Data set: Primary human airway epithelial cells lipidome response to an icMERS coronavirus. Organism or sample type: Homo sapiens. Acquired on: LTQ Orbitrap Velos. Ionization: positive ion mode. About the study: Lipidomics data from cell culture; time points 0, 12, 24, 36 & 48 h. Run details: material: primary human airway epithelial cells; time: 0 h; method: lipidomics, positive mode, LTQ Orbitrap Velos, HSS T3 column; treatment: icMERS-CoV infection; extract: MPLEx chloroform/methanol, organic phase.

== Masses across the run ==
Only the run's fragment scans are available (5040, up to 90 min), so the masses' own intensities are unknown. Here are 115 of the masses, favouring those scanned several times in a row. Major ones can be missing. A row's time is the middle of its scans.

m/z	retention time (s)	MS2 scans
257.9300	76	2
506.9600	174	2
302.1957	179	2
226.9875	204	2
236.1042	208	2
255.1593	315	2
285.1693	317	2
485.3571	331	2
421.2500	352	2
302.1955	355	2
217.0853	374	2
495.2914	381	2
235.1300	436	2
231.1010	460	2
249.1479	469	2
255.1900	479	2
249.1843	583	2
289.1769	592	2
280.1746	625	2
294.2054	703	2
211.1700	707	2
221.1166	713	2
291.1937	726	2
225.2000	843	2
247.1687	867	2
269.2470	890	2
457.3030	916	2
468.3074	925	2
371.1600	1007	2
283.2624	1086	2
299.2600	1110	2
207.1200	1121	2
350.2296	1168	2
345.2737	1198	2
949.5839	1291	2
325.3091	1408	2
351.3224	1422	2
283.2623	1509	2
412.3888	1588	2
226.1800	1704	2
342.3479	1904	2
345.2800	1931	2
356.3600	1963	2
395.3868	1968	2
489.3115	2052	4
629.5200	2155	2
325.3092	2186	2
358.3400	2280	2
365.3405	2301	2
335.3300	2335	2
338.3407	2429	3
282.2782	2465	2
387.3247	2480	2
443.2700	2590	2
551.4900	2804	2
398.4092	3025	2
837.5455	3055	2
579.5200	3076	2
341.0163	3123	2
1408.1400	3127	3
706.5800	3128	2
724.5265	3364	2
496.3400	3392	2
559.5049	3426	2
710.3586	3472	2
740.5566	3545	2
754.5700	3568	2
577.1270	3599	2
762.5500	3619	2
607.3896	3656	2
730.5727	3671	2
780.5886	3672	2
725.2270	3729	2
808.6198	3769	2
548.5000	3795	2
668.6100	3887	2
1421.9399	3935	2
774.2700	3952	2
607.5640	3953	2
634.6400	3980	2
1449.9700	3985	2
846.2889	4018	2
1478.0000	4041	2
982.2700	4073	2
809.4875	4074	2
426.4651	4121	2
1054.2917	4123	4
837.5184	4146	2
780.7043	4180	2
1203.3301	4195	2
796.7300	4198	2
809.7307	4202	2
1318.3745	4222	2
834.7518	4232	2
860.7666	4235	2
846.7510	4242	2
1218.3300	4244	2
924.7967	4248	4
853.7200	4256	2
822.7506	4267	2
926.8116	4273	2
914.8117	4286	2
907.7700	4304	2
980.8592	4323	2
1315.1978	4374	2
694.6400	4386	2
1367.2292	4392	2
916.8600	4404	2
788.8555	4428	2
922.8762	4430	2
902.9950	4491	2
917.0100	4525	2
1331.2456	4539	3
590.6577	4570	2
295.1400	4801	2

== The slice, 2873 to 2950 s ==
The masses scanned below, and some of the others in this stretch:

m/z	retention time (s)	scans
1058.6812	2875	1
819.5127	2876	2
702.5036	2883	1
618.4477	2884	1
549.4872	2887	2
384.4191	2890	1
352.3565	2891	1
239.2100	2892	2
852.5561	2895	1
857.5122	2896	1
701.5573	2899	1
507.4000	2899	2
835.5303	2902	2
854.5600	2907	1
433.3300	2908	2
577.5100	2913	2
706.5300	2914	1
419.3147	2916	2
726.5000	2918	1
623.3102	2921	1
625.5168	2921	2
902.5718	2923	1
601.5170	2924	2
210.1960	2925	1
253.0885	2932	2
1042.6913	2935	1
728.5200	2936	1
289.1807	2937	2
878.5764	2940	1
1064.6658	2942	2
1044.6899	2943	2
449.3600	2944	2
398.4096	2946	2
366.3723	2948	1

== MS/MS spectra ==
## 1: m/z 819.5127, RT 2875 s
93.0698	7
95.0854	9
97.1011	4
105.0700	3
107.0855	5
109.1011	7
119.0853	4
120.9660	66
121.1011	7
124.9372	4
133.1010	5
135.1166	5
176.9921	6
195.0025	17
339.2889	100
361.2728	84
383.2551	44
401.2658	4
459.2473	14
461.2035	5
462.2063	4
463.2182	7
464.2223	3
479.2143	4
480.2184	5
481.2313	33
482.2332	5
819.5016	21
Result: Tentative composition C44H77NaO10P+. (p = 0.73).
Assigned peaks:
  93.0698 C7H9+
  95.0854 C7H11+
  97.1011 C7H13+
  107.0855 C8H11+
  109.1011 C8H13+
  121.1011 C9H13+
  133.1010 C10H13+
  135.1166 C10H15+
  176.9921 C3H7NaO5P+
  195.0025 C3H9NaO6P+
  339.2889 C21H39O3+
  361.2728 C23H37O3+
  459.2473 C21H41NaO7P+
  481.2313 C23H39NaO7P+

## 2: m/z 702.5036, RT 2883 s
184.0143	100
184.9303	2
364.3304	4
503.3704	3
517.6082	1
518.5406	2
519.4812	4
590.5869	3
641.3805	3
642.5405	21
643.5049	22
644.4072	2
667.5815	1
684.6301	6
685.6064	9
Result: Tentative composition C38H73NO8P+. (p = 0.86). Class: Glycerophospholipids.
Assigned peaks:
  643.5049 C37H72O6P+ (CHNO2 lost)

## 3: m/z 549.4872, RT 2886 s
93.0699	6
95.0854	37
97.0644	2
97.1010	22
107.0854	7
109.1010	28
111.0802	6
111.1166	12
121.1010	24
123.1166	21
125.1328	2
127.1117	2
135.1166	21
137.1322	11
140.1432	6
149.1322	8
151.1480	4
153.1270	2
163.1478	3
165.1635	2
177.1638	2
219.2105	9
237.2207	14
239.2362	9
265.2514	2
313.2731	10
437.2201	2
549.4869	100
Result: Ion C35H65O4+, likely [M+H-H2O]+ of C35H66O5; structure open. (p = 0.92). Class: Glycerolipids.
Assigned peaks:
  93.0699 C7H9+
  95.0854 C7H11+
  97.0644 C6H9O+
  97.1010 C7H13+
  107.0854 C8H11+
  109.1010 C8H13+
  111.0802 C7H11O+
  111.1166 C8H15+
  121.1010 C9H13+
  123.1166 C9H15+
  125.1328 C9H17+
  127.1117 C8H15O+
  135.1166 C10H15+
  137.1322 C10H17+
  149.1322 C11H17+
  151.1480 C11H19+
  153.1270 C10H17O+
  163.1478 C12H19+
  165.1635 C12H21+
  177.1638 C13H21+
  219.2105 C16H27+
  237.2207 C16H29O+
  239.2362 C16H31O+
  265.2514 C18H33O+
  313.2731 C19H37O3+
  549.4869 precursor

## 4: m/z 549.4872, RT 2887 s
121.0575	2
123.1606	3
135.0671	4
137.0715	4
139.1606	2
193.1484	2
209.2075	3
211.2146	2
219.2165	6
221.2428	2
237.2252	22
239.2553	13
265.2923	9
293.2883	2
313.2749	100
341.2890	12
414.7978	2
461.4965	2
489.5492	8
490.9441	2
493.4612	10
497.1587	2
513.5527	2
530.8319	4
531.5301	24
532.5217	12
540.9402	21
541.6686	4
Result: The ion is C35H65O4+. A better scan would help confirm this.

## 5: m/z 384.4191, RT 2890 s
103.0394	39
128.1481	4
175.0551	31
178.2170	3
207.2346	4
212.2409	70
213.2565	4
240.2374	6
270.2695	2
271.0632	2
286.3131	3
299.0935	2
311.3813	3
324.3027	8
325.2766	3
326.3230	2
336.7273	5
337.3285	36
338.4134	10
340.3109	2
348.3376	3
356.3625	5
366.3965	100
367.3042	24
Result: Losses from the precursor: CH2O2 to 338.4134. Fragments with one fitting formula: 103.0394 C4H7O3+. No confident formula. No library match.

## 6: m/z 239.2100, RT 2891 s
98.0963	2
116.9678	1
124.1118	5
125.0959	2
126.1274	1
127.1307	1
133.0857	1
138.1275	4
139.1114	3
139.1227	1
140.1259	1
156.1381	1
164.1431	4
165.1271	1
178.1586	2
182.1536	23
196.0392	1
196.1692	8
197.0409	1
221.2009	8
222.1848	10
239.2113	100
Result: The ion is C14H27N2O+. (p = 0.95).
Assigned peaks:
  98.0963 C6H12N+
  124.1118 C8H14N+
  125.0959 C8H13O+
  126.1274 C8H16N+
  138.1275 C9H16N+
  139.1114 C9H15O+
  139.1227 C8H15N2+
  164.1431 C11H18N+ (C3H9NO lost)
  178.1586 C12H20N+ (C2H7NO lost)
  182.1536 C11H20NO+ (C3H7N lost)
  196.1692 C12H22NO+ (C2H5N lost)
  221.2009 C14H25N2+ (H2O lost)
  222.1848 C14H24NO+ (NH3 lost)
  239.2113 precursor

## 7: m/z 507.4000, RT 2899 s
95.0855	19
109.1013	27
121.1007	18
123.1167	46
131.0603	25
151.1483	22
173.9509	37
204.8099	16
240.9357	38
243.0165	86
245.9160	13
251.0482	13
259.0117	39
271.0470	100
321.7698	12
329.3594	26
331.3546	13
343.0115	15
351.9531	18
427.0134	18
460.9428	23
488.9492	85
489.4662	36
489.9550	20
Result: Fragments with one fitting formula: 151.1483 C11H19+, 131.0603 C8H7N2+, 123.1167 C9H15+, 121.1007 C9H13+, 109.1013 C8H13+, 95.0855 C7H11+. No confident formula. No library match.

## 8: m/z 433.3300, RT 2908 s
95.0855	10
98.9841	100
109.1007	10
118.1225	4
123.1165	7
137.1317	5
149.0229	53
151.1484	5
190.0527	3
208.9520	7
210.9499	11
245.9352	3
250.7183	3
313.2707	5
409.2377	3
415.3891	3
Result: Tentative composition C27H45O4+.

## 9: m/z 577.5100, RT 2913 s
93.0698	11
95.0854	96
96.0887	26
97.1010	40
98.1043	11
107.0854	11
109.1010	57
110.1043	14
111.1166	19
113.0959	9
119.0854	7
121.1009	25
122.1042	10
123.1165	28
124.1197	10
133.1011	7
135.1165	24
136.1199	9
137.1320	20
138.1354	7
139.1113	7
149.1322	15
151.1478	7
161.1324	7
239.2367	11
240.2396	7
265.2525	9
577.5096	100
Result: Fragments with one fitting formula: 161.1324 C12H17+, 151.1478 C11H19+, 149.1322 C11H17+, 139.1113 C9H15O+, 137.1320 C10H17+, 135.1165 C10H15+, 133.1011 C10H13+, 123.1165 C9H15+, 121.1009 C9H13+, 119.0854 C9H11+, 113.0959 C7H13O+, 111.1166 C8H15+, 109.1010 C8H13+, 107.0854 C8H11+, 97.1010 C7H13+, 95.0854 C7H11+, 93.0698 C7H9+. No confident formula. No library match.

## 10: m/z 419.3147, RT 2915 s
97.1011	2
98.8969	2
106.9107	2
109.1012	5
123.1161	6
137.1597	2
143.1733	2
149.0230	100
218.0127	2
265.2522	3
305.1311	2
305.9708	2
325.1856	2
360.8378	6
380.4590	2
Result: Ion C26H43O4+, likely [M+H]+ of C26H42O4; structure open. (p = 0.87). Class: Benzene and substituted derivatives.
Assigned peaks:
  109.1012 C8H13+
  123.1161 C9H15+
  149.0230 C8H5O3+

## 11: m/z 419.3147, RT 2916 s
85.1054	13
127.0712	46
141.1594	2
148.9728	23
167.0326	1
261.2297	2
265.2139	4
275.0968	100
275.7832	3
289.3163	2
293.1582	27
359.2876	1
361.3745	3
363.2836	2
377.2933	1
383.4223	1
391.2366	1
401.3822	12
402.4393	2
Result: The ion is C26H43O4+. A better scan would help confirm this. Much of the strong signal is not assigned to this ion.

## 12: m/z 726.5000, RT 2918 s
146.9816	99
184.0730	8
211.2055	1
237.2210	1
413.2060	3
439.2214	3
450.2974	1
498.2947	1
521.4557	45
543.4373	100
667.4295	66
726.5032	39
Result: Ion C38H74NNaO8P+, likely [M+Na]+ of C38H74NO8P; structure open. (p = 0.87). Class: Glycerophospholipids.
Assigned peaks:
  146.9816 C2H5NaO4P+
  521.4557 C33H61O4+
  543.4373 C33H60NaO4+
  667.4295 C35H65NaO8P+ (C3H9N lost)
  726.5032 precursor

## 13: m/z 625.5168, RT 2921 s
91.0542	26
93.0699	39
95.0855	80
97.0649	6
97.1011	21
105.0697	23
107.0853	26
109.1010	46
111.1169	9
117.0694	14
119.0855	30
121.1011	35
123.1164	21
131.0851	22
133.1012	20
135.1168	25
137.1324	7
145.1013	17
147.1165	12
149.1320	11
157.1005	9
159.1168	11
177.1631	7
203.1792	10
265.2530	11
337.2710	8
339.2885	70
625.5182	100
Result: Ion C41H69O4+, likely [M+H-H2O]+ of C41H70O5; structure open. (p = 0.97). Class: Glycerolipids.
Assigned peaks:
  91.0542 C7H7+
  93.0699 C7H9+
  95.0855 C7H11+
  97.0649 C6H9O+
  97.1011 C7H13+
  105.0697 C8H9+
  107.0853 C8H11+
  109.1010 C8H13+
  111.1169 C8H15+
  117.0694 C9H9+
  119.0855 C9H11+
  121.1011 C9H13+
  123.1164 C9H15+
  131.0851 C10H11+
  133.1012 C10H13+
  135.1168 C10H15+
  137.1324 C10H17+
  145.1013 C11H13+
  147.1165 C11H15+
  149.1320 C11H17+
  157.1005 C12H13+
  159.1168 C12H15+
  177.1631 C13H21+
  203.1792 C15H23+
  265.2530 C18H33O+
  339.2885 C21H39O3+
  625.5182 precursor

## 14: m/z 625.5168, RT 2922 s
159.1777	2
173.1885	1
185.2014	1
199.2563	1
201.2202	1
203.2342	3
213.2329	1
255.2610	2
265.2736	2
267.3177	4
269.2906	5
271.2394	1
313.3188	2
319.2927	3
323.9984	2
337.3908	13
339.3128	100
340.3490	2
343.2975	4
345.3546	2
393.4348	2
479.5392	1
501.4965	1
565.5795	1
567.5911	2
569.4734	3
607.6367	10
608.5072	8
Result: The ion is C41H69O4+. A better scan would help confirm this. Much of the strong signal is not assigned to this ion.

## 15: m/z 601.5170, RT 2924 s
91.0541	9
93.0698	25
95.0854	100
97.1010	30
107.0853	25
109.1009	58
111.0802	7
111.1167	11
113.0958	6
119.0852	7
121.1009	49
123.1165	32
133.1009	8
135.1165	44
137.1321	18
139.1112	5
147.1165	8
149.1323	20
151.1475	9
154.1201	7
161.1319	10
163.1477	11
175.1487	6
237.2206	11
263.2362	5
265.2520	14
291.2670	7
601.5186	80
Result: Ion C39H69O4+, likely [M+H-H2O]+ of C39H70O5; structure open. (p = 0.82).
Assigned peaks:
  91.0541 C7H7+
  93.0698 C7H9+
  95.0854 C7H11+
  97.1010 C7H13+
  107.0853 C8H11+
  109.1009 C8H13+
  111.0802 C7H11O+
  111.1167 C8H15+
  113.0958 C7H13O+
  119.0852 C9H11+
  121.1009 C9H13+
  123.1165 C9H15+
  133.1009 C10H13+
  135.1165 C10H15+
  137.1321 C10H17+
  139.1112 C9H15O+
  147.1165 C11H15+
  149.1323 C11H17+
  151.1475 C11H19+
  161.1319 C12H17+
  163.1477 C12H19+
  175.1487 C13H19+
  237.2206 C16H29O+
  263.2362 C18H31O+
  265.2520 C18H33O+
  291.2670 C20H35O+
  601.5186 precursor

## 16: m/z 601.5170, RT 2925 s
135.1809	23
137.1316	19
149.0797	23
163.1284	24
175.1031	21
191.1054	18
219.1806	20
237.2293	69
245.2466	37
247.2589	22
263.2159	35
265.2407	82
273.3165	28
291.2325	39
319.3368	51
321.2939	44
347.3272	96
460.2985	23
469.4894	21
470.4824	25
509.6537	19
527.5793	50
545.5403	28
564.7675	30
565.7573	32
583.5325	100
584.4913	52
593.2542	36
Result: Tentative composition C39H69O4+. A better scan would help confirm this. Much of the strong signal is not assigned to this ion.

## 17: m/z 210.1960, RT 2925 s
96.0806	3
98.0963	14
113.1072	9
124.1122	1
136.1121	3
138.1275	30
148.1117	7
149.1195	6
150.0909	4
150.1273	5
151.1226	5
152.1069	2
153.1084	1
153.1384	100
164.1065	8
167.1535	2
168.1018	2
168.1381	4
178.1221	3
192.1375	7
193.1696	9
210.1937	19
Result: Ion C12H24N3+, likely [M+H]+ of C12H23N3; structure open. (p = 0.85).
Assigned peaks:
  98.0963 C6H12N+
  113.1072 C6H13N2+ (C6H11N lost)
  138.1275 C9H16N+ (C3H8N2 lost)
  150.1273 C10H16N+ (C2H8N2 lost)
  151.1226 C9H15N2+ (C3H9N lost)
  153.1384 C9H17N2+ (C3H7N lost)
  193.1696 C12H21N2+ (NH3 lost)
  210.1937 precursor

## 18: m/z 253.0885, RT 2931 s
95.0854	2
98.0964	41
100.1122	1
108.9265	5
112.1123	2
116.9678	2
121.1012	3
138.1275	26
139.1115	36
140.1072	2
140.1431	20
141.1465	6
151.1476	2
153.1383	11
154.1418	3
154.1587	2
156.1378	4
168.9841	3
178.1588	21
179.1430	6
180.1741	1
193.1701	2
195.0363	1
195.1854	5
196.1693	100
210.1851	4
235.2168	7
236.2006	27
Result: Fragments with one fitting formula: 139.1115 C9H15O+. No confident formula. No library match.

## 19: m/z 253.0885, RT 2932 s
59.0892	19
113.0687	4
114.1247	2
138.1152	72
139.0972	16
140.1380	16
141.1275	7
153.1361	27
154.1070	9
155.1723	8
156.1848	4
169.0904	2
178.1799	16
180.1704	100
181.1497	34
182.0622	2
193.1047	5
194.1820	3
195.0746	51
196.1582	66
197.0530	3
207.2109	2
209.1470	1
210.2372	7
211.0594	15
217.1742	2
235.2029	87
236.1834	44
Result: Fragments with one fitting formula: 139.0972 C6H11N4+. No confident formula. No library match.

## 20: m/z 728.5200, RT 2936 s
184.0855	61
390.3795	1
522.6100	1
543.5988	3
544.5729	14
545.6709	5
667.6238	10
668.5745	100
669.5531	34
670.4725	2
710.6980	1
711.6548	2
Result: Tentative composition C40H75NO8P+. Much of the strong signal is not assigned to this ion.

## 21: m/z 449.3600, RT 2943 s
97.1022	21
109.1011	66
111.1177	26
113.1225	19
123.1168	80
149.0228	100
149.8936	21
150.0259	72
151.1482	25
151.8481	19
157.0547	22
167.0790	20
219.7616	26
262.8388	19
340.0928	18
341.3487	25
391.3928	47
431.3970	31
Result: Tentative composition C28H49O4+.

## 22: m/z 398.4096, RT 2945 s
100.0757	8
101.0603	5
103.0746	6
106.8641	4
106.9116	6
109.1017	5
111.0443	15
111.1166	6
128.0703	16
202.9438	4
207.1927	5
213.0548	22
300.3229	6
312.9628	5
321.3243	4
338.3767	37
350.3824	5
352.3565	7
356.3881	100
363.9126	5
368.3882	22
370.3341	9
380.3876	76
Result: Fragments with one fitting formula: 128.0703 C6H10NO2+, 111.1166 C8H15+, 111.0443 C6H7O2+, 109.1017 C8H13+, 100.0757 C5H10NO+. No confident formula. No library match.

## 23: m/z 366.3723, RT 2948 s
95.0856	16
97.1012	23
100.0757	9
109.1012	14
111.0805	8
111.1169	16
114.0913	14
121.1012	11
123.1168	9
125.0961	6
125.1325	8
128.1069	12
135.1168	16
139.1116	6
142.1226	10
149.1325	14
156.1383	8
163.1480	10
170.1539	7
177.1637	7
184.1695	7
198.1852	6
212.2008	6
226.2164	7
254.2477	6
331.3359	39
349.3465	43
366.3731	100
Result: Ion C24H48NO+, likely [M+H]+ of C24H47NO; structure open. (p = 0.98). Class: Fatty Acyls.
Assigned peaks:
  95.0856 C7H11+
  97.1012 C7H13+
  100.0757 C5H10NO+
  109.1012 C8H13+
  111.0805 C7H11O+
  111.1169 C8H15+
  114.0913 C6H12NO+
  121.1012 C9H13+
  123.1168 C9H15+
  125.0961 C8H13O+
  125.1325 C9H17+
  128.1069 C7H14NO+
  135.1168 C10H15+
  139.1116 C9H15O+
  142.1226 C8H16NO+
  149.1325 C11H17+
  156.1383 C9H18NO+
  163.1480 C12H19+
  170.1539 C10H20NO+
  177.1637 C13H21+
  184.1695 C11H22NO+
  198.1852 C12H24NO+
  212.2008 C13H26NO+
  226.2164 C14H28NO+
  254.2477 C16H32NO+
  331.3359 C24H43+ (H2O + NH3 lost)
  349.3465 C24H45O+ (NH3 lost)
  366.3731 precursor

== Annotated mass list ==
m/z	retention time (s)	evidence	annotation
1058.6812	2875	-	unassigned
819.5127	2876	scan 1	tentatively C44H77NaO10P+
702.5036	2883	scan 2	tentatively C38H73NO8P+
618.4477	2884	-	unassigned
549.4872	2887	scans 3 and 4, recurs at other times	probably C35H66O5 [M+H-H2O]+ (perhaps background, or a peak's tail)
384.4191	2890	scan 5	unassigned
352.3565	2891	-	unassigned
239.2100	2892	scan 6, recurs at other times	C14H27N2O+ (perhaps background, or a peak's tail)
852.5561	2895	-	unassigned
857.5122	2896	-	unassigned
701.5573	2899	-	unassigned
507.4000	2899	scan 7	unassigned
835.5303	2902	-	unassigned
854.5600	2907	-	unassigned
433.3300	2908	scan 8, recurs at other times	tentatively C27H45O4+ (perhaps background, or a peak's tail)
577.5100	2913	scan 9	unassigned
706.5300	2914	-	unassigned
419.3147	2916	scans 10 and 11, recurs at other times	probably C26H42O4 [M+H]+ (perhaps background, or a peak's tail)
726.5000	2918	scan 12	probably C38H74NO8P [M+Na]+
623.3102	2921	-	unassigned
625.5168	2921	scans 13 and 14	probably C41H70O5 [M+H-H2O]+
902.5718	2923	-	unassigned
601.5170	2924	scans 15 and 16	probably C39H70O5 [M+H-H2O]+
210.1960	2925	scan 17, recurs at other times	probably C12H23N3 [M+H]+ (perhaps background, or a peak's tail)
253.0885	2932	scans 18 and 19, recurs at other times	unassigned (perhaps background, or a peak's tail)
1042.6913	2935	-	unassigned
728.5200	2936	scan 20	tentatively C40H75NO8P+ (the spectrum may be mixed)
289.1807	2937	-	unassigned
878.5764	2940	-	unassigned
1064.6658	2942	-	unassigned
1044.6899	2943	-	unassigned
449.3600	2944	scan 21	tentatively C28H49O4+
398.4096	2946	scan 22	unassigned
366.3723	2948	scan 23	probably C24H47NO [M+H]+